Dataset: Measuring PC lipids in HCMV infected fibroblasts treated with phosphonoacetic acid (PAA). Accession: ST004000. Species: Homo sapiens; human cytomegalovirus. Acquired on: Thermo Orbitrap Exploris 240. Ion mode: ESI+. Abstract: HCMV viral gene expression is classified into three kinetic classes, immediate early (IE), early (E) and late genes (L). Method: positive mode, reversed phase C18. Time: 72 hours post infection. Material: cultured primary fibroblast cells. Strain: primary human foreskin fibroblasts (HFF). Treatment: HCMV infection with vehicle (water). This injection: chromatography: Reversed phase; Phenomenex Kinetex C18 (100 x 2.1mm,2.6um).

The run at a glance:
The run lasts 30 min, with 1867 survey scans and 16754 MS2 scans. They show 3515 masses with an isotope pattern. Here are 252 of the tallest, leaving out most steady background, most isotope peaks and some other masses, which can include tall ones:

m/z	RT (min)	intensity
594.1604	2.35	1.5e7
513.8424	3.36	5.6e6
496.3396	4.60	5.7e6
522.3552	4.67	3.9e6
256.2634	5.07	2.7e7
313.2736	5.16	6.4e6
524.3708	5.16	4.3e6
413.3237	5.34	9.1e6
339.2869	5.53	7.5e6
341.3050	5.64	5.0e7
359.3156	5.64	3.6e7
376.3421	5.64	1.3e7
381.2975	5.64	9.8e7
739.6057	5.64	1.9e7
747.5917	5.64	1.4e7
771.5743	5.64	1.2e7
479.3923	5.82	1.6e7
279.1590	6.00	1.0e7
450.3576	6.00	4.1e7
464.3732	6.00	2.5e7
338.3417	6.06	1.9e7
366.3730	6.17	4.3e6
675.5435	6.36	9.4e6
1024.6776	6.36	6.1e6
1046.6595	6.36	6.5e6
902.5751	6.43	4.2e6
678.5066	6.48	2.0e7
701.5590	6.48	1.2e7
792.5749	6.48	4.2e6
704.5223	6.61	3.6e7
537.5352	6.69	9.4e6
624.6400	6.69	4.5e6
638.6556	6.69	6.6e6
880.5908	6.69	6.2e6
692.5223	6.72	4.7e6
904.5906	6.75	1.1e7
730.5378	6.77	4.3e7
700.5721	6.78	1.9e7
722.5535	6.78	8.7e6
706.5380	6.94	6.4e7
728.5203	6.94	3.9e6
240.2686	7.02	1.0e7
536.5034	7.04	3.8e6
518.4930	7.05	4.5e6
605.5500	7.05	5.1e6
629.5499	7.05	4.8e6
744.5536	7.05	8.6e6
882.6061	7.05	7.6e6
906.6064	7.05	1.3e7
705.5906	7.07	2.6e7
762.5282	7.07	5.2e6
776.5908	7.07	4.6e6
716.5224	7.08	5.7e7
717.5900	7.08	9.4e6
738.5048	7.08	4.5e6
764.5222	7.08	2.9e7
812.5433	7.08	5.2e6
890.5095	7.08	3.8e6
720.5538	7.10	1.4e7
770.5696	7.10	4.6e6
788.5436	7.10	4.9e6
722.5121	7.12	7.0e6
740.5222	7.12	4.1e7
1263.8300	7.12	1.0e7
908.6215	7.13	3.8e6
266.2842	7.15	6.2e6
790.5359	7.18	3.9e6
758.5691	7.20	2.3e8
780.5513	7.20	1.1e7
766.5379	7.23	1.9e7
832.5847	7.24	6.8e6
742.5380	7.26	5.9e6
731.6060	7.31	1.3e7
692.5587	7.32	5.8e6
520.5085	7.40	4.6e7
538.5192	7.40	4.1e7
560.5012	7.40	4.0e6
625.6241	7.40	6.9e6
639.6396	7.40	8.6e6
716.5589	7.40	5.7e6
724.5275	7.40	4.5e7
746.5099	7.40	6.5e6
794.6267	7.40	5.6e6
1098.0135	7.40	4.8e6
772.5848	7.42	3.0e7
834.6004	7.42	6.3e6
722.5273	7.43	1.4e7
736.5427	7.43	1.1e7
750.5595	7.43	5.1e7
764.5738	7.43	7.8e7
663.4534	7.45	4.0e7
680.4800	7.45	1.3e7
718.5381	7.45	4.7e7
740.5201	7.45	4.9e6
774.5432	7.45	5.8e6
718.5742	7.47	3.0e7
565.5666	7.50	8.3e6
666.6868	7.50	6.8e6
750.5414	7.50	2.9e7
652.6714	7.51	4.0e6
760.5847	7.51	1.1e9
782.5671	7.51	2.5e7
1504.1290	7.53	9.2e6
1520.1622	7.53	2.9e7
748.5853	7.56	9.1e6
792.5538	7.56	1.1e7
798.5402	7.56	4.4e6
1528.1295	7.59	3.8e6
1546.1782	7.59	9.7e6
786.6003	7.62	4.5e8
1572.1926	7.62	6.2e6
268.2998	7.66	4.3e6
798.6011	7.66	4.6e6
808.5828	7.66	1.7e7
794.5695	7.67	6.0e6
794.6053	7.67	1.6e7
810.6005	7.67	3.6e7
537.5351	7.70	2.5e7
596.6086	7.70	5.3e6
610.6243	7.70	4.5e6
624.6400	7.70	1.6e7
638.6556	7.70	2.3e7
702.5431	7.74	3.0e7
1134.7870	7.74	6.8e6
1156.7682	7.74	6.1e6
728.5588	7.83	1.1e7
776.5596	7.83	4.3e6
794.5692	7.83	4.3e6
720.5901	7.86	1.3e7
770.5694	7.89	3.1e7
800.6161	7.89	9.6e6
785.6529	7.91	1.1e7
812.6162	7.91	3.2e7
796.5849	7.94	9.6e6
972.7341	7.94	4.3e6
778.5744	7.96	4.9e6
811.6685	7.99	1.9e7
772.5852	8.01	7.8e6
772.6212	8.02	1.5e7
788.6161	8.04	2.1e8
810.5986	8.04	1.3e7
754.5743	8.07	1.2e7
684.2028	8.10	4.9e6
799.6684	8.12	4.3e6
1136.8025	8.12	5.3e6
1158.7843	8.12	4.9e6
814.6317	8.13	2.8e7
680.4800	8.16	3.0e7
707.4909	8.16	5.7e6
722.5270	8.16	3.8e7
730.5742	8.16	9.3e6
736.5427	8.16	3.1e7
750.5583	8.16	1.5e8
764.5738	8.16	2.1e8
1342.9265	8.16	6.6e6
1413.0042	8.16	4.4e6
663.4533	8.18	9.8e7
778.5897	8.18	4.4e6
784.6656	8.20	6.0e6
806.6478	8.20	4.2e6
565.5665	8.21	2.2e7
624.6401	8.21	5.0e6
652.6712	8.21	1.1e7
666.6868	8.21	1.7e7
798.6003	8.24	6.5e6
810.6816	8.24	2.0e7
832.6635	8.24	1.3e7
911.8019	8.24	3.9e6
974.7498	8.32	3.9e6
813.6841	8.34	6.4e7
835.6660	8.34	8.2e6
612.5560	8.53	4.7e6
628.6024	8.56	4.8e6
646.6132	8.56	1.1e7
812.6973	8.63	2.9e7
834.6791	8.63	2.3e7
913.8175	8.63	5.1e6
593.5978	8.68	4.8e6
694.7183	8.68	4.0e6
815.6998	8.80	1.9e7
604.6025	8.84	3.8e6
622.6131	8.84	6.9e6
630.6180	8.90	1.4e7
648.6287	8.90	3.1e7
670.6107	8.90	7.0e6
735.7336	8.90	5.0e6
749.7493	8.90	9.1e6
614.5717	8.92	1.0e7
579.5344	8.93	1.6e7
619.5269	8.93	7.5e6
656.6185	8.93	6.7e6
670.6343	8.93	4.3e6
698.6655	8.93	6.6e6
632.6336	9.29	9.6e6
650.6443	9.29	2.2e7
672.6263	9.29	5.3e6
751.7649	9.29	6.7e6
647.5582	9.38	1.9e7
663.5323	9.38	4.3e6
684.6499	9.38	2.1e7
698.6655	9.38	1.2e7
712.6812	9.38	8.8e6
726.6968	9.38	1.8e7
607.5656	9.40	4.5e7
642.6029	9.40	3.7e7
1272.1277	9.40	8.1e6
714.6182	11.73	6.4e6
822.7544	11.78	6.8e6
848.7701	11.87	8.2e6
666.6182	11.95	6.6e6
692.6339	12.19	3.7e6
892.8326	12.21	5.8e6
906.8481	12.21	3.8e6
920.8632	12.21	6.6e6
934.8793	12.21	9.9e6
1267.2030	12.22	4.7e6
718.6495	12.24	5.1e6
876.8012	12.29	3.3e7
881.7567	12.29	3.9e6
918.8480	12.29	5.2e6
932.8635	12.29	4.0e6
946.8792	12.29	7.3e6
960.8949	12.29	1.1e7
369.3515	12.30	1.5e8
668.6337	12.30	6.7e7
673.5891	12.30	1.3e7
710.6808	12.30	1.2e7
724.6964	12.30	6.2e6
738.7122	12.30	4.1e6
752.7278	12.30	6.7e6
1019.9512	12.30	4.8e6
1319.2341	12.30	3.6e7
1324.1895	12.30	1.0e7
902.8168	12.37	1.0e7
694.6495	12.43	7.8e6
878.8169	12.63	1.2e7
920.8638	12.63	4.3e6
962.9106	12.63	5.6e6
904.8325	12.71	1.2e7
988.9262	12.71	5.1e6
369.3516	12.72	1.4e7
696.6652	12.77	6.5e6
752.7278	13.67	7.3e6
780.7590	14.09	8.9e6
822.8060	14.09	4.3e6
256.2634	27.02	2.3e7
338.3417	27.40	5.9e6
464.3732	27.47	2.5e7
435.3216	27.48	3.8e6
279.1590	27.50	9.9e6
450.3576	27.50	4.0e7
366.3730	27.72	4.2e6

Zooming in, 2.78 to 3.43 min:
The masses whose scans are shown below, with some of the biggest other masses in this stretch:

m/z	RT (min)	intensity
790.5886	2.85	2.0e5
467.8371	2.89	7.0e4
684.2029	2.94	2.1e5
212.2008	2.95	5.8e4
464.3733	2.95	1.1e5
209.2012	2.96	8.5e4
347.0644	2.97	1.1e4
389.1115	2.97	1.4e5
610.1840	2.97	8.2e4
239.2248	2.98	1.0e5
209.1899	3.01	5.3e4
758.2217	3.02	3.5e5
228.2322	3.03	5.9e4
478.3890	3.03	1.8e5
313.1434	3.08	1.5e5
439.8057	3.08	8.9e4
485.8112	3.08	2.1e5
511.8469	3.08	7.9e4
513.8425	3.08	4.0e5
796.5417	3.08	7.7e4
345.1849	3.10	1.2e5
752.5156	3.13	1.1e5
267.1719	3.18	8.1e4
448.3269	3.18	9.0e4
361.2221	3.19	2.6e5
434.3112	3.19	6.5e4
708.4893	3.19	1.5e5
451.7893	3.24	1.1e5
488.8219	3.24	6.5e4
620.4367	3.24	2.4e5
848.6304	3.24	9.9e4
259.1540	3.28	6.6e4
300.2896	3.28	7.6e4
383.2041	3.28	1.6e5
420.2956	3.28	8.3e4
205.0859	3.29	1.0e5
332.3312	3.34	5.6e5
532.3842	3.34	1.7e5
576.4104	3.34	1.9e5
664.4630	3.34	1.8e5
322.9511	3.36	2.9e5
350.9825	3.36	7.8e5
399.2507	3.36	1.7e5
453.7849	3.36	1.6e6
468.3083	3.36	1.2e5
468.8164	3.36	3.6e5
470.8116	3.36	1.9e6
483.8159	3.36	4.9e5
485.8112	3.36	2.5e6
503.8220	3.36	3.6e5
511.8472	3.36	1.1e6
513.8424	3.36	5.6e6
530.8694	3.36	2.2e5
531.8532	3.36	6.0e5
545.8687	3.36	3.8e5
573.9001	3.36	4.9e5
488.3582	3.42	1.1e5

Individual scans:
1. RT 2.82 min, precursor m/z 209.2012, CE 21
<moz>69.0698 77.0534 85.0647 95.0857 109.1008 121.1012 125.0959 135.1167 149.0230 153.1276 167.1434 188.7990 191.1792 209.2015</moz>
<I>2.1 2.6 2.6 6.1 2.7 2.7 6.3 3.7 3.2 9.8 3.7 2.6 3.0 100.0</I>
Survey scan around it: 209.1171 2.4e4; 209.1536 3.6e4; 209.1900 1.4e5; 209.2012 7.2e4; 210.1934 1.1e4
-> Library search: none. No confident formula. The spectrum may be mixed.

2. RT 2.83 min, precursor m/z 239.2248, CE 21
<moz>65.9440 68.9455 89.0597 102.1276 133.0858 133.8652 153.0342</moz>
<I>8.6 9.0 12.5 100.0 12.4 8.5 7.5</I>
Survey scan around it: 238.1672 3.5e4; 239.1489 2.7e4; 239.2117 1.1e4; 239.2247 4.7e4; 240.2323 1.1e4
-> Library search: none. No confident formula.

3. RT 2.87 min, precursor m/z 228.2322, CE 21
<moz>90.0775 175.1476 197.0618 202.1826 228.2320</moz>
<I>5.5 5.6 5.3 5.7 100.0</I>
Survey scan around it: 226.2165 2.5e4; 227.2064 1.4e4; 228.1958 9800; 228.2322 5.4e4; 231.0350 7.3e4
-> Tentative composition C14H30NO+. This scan alone may not settle the call.

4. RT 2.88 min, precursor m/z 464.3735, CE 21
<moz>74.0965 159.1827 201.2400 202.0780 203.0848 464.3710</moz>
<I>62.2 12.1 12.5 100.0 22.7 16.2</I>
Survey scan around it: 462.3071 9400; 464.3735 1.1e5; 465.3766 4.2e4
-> Tentative composition C28H50NO4+. This scan alone may not settle the call.

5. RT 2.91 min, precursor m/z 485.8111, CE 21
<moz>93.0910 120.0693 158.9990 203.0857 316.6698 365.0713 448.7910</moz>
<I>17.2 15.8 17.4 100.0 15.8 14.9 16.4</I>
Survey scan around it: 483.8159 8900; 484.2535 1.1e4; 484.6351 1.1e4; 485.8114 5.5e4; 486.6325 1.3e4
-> Reads as inorganic or metal-containing ion. This scan alone may not settle the call.

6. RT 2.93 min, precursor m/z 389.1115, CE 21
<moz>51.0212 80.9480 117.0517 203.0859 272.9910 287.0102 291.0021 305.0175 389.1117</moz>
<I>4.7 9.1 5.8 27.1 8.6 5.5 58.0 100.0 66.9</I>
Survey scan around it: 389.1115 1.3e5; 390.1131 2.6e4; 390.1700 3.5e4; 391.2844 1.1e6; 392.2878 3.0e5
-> Reads as metal adduct ion.

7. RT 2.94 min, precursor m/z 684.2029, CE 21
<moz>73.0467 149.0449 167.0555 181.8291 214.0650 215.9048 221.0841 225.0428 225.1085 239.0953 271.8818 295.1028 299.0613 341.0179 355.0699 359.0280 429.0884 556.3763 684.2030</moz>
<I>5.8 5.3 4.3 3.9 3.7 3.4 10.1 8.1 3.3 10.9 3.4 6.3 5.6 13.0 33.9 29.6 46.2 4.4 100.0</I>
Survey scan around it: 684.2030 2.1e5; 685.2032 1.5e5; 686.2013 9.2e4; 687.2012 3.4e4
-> Reads as siloxane background ion.

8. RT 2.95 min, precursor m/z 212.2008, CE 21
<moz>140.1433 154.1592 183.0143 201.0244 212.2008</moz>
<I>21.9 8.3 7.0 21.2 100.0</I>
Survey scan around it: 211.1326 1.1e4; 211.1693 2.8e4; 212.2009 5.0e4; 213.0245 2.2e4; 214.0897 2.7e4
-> Peaks explained: 154.1592 C10H20N+, 140.1433 C9H18N+. The ion is C13H26NO+.

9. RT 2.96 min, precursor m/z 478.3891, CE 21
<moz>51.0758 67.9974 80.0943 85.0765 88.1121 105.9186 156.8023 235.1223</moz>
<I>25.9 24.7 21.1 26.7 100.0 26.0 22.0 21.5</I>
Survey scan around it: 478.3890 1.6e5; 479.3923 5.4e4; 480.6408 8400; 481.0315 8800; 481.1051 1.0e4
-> Tentative composition C29H52NO4+. Some main peaks are unassigned, so the spectrum may be mixed.

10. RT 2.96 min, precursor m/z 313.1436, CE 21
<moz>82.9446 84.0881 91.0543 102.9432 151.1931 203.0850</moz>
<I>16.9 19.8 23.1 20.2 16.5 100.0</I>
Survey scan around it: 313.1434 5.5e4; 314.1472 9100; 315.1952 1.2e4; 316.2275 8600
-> Peaks explained: 203.0850 C16H11+, 91.0543 C7H7+. Tentative composition C19H21O4+.

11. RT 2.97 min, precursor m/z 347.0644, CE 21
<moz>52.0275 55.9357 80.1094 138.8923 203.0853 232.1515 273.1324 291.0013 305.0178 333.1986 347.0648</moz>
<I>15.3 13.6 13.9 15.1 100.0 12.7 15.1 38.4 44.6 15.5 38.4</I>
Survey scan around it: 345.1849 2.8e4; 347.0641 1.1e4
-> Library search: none. Candidate ion formulas, none certain: C18H20BrO2+, score 0.28. Mass differences fit C3H6 to 305.0178, C4H8 to 291.0013.

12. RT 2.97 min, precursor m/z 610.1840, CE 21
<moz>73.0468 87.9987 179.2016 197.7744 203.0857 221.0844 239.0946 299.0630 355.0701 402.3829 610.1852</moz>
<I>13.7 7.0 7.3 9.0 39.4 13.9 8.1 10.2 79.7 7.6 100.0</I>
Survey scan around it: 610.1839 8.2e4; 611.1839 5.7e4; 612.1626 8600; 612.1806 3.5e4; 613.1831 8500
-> Reads as siloxane background ion. This scan alone may not settle the call.

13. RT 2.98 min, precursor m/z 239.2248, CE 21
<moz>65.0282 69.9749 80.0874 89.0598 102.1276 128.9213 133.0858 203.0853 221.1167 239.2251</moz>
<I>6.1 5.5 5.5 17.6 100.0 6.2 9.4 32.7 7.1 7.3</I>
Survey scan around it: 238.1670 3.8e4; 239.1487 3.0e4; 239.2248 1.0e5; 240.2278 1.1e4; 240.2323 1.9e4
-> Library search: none. No confident formula.

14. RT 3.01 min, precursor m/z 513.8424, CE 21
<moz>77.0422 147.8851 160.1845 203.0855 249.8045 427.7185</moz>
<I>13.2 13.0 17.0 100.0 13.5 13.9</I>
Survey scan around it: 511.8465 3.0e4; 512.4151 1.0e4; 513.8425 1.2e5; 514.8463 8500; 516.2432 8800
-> Reads as inorganic or metal-containing ion. This scan alone may not settle the call.

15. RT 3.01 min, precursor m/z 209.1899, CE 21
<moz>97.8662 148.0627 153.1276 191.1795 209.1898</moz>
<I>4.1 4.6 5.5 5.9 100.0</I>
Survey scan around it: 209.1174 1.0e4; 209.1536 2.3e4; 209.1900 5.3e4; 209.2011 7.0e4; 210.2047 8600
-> The ion is C14H25O+.
Chance of each structure for C14H24O [M+H]+: 2-methyl-6-pentyl-2-propa-1,2-dienyloxane, C=C=CC1(C)CCCC(CCCCC)O1, p=0.14 | 3,6,8-trimethyltricyclo[5.3.1.03,8]undecan-2-ol, CC1CCC2(C)C(O)C3CCC2(C)C1C3, p=0.05 | 2-butan-2-yladamantan-2-ol, CCC(C)C1(O)C2CC3CC(C2)CC1C3, p=0.04 | not listed, p=0.77

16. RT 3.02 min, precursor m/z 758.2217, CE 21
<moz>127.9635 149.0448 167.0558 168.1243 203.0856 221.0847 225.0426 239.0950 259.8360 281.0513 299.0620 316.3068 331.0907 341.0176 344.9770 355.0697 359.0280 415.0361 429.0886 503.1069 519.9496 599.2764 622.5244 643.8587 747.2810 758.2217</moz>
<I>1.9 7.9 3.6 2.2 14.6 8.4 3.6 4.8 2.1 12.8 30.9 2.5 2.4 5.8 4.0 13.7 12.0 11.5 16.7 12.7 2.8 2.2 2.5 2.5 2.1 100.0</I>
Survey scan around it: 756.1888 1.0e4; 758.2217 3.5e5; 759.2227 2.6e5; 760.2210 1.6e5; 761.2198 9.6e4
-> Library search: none. No confident formula.

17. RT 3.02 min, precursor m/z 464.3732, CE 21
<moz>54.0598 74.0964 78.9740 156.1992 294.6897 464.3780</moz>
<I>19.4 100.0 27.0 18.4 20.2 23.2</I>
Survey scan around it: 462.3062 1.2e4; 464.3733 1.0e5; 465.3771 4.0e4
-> Tentative composition C28H50NO4+. This scan alone may not settle the call.

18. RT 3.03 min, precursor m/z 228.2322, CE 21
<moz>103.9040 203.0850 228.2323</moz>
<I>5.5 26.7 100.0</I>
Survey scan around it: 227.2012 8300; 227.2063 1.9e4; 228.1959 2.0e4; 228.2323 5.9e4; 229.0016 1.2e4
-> Tentative composition C14H30NO+. This scan alone may not settle the call.

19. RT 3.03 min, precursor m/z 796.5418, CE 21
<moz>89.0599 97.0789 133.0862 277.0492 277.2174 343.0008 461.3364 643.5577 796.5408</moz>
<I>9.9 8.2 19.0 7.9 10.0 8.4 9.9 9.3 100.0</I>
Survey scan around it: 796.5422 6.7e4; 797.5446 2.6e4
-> Tentative composition C40H78NO14+. The call may need more than this one scan.

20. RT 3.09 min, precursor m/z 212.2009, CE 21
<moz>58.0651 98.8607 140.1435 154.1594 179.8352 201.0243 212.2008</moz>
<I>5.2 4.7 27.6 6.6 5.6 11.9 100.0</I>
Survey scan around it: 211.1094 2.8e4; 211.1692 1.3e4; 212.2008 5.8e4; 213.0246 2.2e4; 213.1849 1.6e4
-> Fragment formulas: 154.1594 C10H20N+, 140.1435 C9H18N+, 58.0651 C3H8N+. The ion is C13H26NO+.

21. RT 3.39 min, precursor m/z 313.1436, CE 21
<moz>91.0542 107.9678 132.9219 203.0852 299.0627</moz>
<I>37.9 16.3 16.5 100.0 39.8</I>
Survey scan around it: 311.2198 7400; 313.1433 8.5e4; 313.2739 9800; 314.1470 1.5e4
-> The ion is C19H21O4+.

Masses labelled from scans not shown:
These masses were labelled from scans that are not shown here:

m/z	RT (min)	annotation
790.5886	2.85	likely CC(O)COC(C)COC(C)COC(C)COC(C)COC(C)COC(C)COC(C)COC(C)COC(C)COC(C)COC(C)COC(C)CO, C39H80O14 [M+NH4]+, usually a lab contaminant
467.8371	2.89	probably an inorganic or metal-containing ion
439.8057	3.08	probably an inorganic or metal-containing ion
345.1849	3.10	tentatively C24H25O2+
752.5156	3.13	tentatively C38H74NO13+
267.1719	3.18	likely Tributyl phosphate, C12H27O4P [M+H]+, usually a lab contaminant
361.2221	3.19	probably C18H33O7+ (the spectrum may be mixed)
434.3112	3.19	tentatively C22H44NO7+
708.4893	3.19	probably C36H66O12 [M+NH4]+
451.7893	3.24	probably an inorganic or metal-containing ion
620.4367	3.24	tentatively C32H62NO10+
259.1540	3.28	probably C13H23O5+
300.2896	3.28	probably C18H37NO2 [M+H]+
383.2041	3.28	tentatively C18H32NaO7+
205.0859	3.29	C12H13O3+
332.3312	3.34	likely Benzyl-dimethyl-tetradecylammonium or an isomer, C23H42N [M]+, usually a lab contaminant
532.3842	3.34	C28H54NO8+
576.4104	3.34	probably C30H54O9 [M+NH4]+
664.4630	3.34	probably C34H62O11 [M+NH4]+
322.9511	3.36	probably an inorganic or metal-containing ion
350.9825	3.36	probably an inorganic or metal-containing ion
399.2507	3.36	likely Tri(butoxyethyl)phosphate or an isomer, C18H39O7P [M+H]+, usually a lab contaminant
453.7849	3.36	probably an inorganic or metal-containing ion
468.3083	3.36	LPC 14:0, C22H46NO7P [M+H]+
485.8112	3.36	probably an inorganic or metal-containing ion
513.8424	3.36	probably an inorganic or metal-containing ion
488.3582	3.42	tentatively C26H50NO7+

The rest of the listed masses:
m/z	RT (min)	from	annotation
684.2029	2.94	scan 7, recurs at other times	probably a siloxane background ion (perhaps background, or a peak's tail)
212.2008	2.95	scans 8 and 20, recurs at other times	C13H26NO+ (perhaps background, or a peak's tail)
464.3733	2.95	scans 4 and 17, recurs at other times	tentatively C28H50NO4+ (perhaps background, or a peak's tail)
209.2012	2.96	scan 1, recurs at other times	not assigned (perhaps background, or a peak's tail)
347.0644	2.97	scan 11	not assigned
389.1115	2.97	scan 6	probably a metal adduct ion
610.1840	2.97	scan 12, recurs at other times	probably a siloxane background ion (perhaps background, or a peak's tail)
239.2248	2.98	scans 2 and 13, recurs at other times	not assigned (perhaps background, or a peak's tail)
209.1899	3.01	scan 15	C14H25O+
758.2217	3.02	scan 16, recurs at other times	not assigned (perhaps background, or a peak's tail)
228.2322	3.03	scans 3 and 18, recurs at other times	tentatively C14H30NO+ (perhaps background, or a peak's tail)
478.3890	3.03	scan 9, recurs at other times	tentatively C29H52NO4+ (the spectrum may be mixed) (perhaps background, or a peak's tail)
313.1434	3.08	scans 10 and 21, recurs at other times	tentatively C19H21O4+ (perhaps background, or a peak's tail)
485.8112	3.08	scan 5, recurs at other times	probably an inorganic or metal-containing ion (perhaps background, or a peak's tail)
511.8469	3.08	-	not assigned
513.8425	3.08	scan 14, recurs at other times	probably an inorganic or metal-containing ion (perhaps background, or a peak's tail)
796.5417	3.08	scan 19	tentatively C40H78NO14+
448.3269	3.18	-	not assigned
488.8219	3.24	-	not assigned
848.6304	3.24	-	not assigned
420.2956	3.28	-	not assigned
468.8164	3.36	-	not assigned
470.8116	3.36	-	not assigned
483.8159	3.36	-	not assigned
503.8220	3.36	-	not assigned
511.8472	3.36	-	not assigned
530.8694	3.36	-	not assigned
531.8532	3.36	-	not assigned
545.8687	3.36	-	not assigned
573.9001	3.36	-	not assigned